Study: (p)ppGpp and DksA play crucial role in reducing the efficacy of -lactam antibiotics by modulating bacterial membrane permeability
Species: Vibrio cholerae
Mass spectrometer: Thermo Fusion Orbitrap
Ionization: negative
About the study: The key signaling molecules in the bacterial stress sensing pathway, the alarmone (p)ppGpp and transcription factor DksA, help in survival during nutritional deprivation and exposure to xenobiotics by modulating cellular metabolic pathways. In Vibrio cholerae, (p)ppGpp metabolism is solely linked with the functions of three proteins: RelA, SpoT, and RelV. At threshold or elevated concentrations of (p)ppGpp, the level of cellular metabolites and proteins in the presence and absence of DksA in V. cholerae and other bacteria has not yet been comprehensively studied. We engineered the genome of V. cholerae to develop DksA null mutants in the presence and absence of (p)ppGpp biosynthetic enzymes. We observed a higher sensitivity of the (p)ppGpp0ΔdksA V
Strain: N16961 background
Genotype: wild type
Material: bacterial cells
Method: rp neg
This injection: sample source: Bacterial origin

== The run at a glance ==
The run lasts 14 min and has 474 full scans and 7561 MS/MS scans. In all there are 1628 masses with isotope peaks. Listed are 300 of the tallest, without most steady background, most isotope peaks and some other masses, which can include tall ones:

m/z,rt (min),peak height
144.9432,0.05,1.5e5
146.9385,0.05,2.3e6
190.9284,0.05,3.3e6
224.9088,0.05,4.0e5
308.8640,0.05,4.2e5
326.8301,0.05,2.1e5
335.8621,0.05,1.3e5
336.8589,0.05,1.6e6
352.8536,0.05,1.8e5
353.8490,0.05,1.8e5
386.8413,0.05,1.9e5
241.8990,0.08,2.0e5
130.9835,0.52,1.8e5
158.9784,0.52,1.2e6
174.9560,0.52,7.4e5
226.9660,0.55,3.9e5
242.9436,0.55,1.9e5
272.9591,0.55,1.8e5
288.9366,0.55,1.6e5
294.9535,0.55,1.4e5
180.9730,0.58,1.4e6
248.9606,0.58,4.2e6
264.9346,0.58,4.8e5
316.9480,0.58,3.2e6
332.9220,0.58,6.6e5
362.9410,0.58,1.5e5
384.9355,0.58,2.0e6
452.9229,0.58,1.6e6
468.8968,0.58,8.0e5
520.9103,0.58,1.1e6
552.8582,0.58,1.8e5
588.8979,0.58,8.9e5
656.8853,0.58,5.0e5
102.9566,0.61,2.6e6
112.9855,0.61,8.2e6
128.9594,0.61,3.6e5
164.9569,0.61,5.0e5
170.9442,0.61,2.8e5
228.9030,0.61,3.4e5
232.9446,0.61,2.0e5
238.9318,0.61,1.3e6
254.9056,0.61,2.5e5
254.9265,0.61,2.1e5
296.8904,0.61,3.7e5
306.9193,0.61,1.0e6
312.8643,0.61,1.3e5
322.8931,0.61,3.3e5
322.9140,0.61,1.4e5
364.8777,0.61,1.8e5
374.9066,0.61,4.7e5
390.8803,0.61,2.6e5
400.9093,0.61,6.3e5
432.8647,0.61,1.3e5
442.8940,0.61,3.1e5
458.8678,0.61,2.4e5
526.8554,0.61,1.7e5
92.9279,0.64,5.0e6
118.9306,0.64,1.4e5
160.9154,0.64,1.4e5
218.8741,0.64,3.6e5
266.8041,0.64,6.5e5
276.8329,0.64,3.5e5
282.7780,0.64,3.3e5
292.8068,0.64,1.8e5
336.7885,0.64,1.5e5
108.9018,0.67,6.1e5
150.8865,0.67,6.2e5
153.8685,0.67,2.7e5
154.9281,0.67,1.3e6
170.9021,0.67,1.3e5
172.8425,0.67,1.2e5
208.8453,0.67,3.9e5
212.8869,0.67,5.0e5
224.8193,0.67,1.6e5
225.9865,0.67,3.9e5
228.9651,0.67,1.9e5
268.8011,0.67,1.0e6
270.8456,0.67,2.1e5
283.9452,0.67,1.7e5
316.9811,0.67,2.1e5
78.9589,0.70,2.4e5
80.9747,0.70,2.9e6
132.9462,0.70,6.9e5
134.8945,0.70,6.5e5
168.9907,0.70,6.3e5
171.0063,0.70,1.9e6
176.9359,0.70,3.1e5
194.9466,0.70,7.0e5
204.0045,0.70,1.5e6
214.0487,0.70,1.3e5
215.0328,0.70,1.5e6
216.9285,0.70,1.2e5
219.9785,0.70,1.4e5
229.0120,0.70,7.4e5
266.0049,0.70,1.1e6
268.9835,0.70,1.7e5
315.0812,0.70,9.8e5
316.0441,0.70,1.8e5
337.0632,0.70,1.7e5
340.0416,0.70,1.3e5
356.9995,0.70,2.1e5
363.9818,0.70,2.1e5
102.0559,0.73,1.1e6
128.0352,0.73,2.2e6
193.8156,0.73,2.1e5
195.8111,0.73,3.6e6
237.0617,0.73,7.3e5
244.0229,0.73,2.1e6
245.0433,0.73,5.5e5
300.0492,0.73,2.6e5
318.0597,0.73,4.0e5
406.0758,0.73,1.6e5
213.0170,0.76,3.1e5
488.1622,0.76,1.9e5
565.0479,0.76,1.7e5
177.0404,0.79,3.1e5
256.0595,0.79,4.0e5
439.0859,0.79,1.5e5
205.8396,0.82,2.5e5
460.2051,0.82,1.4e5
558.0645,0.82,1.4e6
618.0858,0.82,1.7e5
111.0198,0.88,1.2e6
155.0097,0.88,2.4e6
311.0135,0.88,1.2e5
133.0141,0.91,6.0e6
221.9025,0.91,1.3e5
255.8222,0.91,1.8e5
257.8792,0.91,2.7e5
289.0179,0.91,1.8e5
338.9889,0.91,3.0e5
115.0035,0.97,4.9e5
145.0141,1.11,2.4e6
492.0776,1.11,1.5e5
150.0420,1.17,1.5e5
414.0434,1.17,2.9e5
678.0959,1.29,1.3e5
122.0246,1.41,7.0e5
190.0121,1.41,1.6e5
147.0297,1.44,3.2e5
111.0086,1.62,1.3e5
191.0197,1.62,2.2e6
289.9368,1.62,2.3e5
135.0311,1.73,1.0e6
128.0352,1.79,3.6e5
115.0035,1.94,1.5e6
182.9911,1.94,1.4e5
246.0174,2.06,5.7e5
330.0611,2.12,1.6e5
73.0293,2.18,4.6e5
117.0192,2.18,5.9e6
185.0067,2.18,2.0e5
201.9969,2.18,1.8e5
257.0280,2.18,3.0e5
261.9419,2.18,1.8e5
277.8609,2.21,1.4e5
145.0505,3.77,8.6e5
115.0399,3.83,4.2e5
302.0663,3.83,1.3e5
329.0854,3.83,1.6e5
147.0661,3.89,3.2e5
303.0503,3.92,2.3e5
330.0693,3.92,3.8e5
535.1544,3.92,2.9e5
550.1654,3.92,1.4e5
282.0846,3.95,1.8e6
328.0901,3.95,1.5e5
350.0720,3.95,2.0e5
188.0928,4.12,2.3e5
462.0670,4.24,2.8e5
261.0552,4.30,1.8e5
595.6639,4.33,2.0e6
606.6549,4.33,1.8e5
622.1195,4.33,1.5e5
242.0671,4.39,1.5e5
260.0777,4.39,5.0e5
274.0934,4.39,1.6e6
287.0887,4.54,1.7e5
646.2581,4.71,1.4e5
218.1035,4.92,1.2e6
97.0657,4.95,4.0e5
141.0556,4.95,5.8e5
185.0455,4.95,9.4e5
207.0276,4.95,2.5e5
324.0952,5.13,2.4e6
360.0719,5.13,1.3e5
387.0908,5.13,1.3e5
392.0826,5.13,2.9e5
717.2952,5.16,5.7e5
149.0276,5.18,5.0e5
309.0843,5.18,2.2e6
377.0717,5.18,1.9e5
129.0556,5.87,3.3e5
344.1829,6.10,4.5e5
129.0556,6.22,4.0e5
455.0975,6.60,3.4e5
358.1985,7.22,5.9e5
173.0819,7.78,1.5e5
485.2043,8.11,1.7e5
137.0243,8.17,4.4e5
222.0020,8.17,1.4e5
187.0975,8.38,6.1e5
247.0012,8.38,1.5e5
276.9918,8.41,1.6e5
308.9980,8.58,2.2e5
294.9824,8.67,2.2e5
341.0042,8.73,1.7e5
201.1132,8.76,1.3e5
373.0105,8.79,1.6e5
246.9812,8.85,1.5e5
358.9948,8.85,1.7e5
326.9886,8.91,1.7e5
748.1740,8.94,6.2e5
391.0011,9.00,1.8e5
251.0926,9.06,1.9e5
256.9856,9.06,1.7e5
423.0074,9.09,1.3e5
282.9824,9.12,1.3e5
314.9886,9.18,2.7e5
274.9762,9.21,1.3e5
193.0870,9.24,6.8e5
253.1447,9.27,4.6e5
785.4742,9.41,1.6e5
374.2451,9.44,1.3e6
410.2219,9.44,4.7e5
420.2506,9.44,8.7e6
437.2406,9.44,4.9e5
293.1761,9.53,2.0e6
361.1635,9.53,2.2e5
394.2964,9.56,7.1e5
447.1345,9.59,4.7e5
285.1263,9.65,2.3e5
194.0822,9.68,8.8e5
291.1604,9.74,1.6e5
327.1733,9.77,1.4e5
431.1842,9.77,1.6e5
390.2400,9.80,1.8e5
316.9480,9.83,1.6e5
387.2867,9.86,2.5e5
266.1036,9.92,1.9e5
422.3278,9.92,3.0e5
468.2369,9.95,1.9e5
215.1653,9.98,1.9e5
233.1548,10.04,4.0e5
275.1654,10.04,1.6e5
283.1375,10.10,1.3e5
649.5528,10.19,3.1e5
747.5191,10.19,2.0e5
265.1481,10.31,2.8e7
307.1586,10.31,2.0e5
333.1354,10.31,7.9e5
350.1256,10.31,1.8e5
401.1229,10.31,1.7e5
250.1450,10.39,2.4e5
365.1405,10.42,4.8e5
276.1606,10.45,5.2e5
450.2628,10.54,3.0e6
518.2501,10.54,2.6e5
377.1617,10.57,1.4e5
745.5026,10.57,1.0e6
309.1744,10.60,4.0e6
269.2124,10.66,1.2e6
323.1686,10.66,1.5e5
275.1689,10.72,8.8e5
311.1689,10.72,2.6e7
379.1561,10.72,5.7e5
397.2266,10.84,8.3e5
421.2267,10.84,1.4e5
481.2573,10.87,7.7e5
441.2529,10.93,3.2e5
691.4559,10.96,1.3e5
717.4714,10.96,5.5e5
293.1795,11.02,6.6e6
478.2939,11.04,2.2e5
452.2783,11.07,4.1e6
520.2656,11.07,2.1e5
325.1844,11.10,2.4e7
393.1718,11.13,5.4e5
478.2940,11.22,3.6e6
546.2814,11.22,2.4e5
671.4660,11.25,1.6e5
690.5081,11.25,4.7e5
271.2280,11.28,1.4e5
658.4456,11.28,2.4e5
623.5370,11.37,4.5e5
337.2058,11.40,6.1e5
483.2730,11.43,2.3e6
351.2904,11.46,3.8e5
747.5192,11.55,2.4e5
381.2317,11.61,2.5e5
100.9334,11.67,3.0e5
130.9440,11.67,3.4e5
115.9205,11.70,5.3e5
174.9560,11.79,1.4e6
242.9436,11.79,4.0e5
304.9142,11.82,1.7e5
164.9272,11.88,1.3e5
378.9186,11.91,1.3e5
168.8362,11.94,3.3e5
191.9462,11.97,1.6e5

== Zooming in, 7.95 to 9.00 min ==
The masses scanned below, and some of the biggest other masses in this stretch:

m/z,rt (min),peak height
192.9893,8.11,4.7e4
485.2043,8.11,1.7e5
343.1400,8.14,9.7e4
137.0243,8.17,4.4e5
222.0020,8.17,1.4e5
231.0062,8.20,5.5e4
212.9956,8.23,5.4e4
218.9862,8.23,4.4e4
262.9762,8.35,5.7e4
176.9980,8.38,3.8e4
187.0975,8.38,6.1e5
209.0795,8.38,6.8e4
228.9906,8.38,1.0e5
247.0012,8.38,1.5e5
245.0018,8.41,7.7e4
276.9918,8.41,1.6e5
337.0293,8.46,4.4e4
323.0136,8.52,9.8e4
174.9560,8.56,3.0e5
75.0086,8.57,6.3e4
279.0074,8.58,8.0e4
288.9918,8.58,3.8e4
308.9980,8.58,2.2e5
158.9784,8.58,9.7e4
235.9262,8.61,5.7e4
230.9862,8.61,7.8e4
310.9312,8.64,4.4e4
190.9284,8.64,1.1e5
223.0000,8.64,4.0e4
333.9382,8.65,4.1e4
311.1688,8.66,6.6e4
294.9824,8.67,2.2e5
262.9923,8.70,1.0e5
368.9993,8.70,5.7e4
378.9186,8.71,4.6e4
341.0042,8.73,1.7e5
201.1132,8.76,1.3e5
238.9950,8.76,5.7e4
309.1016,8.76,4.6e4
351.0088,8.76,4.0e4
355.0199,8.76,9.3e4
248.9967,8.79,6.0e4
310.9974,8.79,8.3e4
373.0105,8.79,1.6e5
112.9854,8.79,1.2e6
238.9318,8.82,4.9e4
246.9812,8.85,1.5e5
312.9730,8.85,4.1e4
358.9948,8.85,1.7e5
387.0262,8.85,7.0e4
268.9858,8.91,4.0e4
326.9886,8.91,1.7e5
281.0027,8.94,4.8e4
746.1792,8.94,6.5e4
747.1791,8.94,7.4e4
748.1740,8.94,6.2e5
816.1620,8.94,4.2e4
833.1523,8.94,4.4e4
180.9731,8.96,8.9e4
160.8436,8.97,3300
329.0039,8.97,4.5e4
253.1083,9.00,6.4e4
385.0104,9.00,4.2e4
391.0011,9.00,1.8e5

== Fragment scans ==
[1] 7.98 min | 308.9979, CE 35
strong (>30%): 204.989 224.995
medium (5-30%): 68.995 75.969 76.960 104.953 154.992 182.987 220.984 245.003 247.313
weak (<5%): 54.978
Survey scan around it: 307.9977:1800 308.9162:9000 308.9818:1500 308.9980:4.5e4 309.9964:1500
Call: Ion C7H5F7NaO4-, likely [M-H+HCOONa]- of C6H5F7O2; structure open. This ion alone may not settle the call.
Peak formulas, by exact mass:
182.987 C6F5O-
224.995 C6H3F5NaO2- (loss of CH2F2O2)

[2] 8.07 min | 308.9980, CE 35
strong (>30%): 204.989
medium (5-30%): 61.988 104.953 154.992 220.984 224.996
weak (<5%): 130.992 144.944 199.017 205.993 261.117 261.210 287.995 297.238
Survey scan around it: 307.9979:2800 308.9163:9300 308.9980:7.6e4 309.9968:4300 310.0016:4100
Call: Ion C7H5F7NaO4-, likely [M-H+HCOONa]- of C6H5F7O2; structure open. This ion alone may not settle the call.
Peak formulas, by exact mass:
224.996 C6H3F5NaO2- (loss of CH2F2O2)

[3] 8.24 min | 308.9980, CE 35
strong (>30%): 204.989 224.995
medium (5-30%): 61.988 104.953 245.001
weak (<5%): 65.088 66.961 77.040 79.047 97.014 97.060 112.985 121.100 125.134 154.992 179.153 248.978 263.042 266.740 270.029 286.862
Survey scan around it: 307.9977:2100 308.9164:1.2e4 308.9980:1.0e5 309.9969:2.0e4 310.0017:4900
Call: The ion is C7H5F7NaO4-. This ion alone may not settle the call.
Peak formulas, by exact mass:
224.995 C6H3F5NaO2- (loss of CH2F2O2)
245.001 C6H4F6NaO2- (loss of CHFO2)
248.978 C7F7O2-

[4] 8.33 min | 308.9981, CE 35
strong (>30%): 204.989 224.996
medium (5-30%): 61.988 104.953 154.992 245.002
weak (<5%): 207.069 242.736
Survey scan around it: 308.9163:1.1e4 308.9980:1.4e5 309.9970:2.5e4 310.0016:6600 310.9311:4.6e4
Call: Ion C7H5F7NaO4-, likely [M-H+HCOONa]- of C6H5F7O2; structure open. This ion alone may not settle the call.
Peak formulas, by exact mass:
224.996 C6H3F5NaO2- (loss of CH2F2O2)
245.002 C6H4F6NaO2- (loss of CHFO2)

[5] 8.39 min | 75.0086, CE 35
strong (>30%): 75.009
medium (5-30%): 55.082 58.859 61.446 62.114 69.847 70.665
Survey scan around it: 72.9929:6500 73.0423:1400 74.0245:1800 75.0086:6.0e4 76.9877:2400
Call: Best ion formula, uncertain: C2H3O3-. A better scan would help confirm this. Much of the strong signal is not assigned to this ion.

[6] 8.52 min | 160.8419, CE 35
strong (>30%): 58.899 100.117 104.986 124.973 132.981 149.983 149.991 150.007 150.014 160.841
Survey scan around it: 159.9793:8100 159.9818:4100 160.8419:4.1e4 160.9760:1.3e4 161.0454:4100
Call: Reads as inorganic or metal-containing ion.

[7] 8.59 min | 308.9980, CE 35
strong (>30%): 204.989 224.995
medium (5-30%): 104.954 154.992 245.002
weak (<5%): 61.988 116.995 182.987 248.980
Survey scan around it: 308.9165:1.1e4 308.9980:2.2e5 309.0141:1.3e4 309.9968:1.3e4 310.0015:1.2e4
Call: Best ion formula, uncertain: C7H5F7NaO4-. This ion alone may not settle the call.
Peak formulas, by exact mass:
182.987 C6F5O-
224.995 C6H3F5NaO2- (loss of CH2F2O2)
245.002 C6H4F6NaO2- (loss of CHFO2)

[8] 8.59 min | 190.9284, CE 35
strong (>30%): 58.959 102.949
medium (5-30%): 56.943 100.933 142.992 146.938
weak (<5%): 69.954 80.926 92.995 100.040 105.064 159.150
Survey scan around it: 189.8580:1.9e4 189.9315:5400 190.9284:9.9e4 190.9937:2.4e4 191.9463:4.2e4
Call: Reads as inorganic or metal-containing ion.

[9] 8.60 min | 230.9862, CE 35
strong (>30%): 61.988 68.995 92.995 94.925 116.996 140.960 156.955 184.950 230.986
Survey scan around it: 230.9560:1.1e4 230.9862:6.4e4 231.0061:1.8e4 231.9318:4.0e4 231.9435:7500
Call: Reads as inorganic or metal-containing ion.

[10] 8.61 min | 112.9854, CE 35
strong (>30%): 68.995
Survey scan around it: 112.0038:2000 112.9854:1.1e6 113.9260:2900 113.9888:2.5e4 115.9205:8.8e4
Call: Likely Trifluoroacetic acid, O=C(O)C(F)(F)F (C2HF3O2, [M-H]-). Class: Carboxylic acids and derivatives.
Structure candidates for C2HF3O2 [M-H]-, most likely first:
Trifluoroacetic acid, O=C(O)C(F)(F)F 0.81
not listed 0.19
Peak formulas, by exact mass:
68.995 CF3- (loss of CO2)

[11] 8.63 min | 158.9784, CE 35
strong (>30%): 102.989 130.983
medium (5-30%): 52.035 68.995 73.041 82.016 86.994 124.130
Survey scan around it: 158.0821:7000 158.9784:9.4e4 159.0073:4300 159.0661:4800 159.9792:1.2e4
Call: Likely magnesium adduct ion: MgC3H3O6-. A better scan would help confirm this.

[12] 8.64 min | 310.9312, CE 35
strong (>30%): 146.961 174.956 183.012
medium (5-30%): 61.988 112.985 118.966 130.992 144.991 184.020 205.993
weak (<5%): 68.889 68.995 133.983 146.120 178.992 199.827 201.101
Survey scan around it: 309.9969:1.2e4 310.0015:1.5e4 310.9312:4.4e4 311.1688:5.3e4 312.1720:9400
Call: Reads as inorganic or metal-containing ion. The spectrum may be mixed.

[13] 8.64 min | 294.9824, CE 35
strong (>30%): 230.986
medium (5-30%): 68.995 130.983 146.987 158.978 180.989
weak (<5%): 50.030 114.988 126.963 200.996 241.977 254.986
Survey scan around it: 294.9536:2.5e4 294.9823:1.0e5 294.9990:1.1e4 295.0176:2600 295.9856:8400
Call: Reads as inorganic or metal-containing ion.

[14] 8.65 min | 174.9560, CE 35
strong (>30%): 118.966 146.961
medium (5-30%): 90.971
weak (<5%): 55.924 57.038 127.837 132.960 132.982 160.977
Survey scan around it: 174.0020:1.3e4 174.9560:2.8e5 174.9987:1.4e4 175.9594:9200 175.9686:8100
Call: Likely calcium adduct ion: CaC3H3O6-.

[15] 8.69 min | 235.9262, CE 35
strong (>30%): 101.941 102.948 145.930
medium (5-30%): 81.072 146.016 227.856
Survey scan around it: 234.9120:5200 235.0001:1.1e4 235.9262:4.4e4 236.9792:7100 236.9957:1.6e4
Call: Reads as inorganic or metal-containing ion.

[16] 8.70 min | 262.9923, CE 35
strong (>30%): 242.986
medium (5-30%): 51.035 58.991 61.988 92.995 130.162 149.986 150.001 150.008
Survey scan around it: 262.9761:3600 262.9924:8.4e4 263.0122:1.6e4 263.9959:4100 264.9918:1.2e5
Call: [M+Na-2H]- of C6H5F7O2; best candidate, uncertain: 3-3-FTCA, O=C(O)CCC(F)(F)C(F)(F)C(F)(F)F. This ion alone may not settle the call.
Peak formulas, by exact mass:
58.991 HFNaO-
242.986 C6H2F6NaO2- (loss of HF)

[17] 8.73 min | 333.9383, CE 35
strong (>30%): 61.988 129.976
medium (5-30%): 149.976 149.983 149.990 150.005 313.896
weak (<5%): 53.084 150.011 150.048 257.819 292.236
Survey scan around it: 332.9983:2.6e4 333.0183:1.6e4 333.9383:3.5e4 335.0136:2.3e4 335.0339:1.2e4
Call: Likely salt cluster ion: C4NO7F6Na2-.

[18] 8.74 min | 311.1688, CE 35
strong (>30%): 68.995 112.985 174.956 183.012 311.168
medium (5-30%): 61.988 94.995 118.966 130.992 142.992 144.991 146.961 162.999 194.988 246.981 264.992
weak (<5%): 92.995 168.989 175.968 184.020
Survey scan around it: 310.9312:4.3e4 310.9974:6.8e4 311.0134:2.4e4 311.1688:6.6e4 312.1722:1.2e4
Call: The ion is C17H27O3S-. A better scan would help confirm this. Much of the strong signal is not assigned to this ion. The spectrum may be mixed.

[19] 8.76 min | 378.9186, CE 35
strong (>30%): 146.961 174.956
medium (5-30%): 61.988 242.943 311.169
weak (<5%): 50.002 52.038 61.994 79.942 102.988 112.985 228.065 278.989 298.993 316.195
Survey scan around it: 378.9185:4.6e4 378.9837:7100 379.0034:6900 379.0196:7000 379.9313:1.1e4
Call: Reads as inorganic or metal-containing ion.

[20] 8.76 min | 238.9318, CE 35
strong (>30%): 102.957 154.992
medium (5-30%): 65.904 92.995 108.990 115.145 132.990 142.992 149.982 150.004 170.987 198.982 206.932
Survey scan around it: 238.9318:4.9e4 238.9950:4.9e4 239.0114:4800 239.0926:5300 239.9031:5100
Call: Likely salt cluster ion: C3H3O6ClNa3-. A better scan would help confirm this. The spectrum may be mixed.

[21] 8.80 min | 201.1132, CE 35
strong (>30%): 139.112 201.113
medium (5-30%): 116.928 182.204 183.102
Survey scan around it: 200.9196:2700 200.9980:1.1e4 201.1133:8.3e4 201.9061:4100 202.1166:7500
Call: Ion C10H17O4-, likely [M-H]- of C10H18O4; structure open. Class: Fatty Acyls.
Peak formulas, by exact mass:
139.112 C9H15O- (loss of CH2O3)
183.102 C10H15O3- (loss of H2O)
201.113 C10H17O4- precursor

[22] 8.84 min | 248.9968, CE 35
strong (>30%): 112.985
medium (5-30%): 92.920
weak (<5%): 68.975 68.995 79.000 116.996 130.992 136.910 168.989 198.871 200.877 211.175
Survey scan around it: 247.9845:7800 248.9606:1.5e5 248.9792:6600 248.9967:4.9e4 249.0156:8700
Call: Reads as inorganic or metal-containing ion. The spectrum may be mixed.

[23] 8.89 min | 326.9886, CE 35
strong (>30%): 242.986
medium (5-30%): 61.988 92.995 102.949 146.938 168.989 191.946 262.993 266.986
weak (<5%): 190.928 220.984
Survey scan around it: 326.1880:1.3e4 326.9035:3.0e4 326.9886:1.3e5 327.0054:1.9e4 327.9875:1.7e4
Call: Reads as inorganic or metal-containing ion.

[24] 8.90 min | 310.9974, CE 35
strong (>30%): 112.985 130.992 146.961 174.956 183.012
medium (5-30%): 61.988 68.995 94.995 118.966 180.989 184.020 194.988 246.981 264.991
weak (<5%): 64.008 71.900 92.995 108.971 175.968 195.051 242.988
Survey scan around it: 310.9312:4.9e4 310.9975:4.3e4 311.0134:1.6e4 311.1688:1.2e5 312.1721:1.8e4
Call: Not annotated. The spectrum may be mixed.

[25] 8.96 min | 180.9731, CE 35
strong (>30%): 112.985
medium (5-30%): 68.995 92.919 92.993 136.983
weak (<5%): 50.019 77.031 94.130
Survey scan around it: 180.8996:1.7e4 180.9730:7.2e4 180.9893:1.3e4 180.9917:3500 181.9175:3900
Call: Likely Trifluoroacetic acid, O=C(O)C(F)(F)F (C2HF3O2, [M-H+HCOONa]-). This ion alone may not settle the call.
Peak formulas, by exact mass:
68.995 CF3- (loss of C2HNaO4)
112.985 C2F3O2- (loss of CHNaO2)
136.983 C2HF3NaO2- (loss of CO2)

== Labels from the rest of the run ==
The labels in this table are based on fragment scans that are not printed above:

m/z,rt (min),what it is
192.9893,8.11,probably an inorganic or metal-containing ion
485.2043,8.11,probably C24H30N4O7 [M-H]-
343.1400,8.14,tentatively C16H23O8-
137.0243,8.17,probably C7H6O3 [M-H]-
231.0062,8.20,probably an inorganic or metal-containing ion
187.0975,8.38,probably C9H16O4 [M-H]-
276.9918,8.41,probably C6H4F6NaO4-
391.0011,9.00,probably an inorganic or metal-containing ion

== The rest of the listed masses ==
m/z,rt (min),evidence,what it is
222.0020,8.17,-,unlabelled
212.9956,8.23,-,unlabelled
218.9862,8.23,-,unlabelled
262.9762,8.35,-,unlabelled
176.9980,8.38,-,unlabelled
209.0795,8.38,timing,probably [M+Na-2H]- of the molecule that gives 187.0975 (C9H16O4)
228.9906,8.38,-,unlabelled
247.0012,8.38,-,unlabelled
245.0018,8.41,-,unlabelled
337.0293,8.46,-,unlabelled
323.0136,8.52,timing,probably [M-H+CH3COONa]- of the molecule that gives 308.9980 (C6H5F7O2)
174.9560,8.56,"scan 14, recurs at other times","probably a calcium adduct ion (perhaps background, or a peak's tail)"
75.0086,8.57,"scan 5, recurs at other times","tentatively C2H3O3- (the spectrum may be mixed) (perhaps background, or a peak's tail)"
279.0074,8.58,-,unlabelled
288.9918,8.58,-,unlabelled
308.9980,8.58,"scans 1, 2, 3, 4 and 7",probably C6H5F7O2 [M-H+HCOONa]-
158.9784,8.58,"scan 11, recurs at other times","probably a magnesium adduct ion (perhaps background, or a peak's tail)"
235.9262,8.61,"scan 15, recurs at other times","probably an inorganic or metal-containing ion (perhaps background, or a peak's tail)"
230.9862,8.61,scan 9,probably an inorganic or metal-containing ion
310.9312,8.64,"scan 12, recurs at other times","probably an inorganic or metal-containing ion (perhaps background, or a peak's tail)"
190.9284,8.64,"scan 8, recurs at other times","probably an inorganic or metal-containing ion (perhaps background, or a peak's tail)"
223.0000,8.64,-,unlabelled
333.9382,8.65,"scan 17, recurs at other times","probably a salt cluster ion (perhaps background, or a peak's tail)"
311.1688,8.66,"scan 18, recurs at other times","probably C17H27O3S- (the spectrum may be mixed) (perhaps background, or a peak's tail)"
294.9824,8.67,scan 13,probably an inorganic or metal-containing ion
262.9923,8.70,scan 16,"tentatively 3-3-FTCA, C6H5F7O2 [M+Na-2H]-"
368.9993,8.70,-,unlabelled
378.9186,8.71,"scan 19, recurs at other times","probably an inorganic or metal-containing ion (perhaps background, or a peak's tail)"
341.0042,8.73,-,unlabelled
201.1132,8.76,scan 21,probably C10H18O4 [M-H]-
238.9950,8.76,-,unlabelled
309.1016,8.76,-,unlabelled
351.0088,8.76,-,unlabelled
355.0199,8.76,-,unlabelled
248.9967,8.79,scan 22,probably an inorganic or metal-containing ion
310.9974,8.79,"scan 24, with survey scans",probably an isotope peak of 308.9980
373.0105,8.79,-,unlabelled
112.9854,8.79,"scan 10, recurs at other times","likely Trifluoroacetic acid, C2HF3O2 [M-H]-, usually a lab contaminant (perhaps background, or a peak's tail)"
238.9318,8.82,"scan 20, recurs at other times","probably a salt cluster ion (perhaps background, or a peak's tail)"
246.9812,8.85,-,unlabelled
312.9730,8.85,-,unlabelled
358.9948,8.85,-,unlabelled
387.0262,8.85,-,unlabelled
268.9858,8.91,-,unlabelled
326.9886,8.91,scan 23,probably an inorganic or metal-containing ion
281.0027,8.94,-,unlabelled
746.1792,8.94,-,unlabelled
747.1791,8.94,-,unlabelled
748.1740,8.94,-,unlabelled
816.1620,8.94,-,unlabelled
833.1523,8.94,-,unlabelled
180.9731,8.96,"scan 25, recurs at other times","likely Trifluoroacetic acid, C2HF3O2 [M-H+HCOONa]-, usually a lab contaminant (perhaps background, or a peak's tail)"
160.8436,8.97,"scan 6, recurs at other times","probably an inorganic or metal-containing ion (perhaps background, or a peak's tail)"
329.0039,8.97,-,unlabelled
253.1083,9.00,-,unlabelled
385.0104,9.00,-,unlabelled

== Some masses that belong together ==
- At 8.38 min, 2 masses probably come from one molecule, C9H16O4: 187.0975 [M-H]- and 209.0795 [M+Na-2H]-.
- At 8.58 min, 2 masses probably come from one molecule, C6H5F7O2: 308.9980 [M-H+HCOONa]- and 323.0136 [M-H+CH3COONa]-.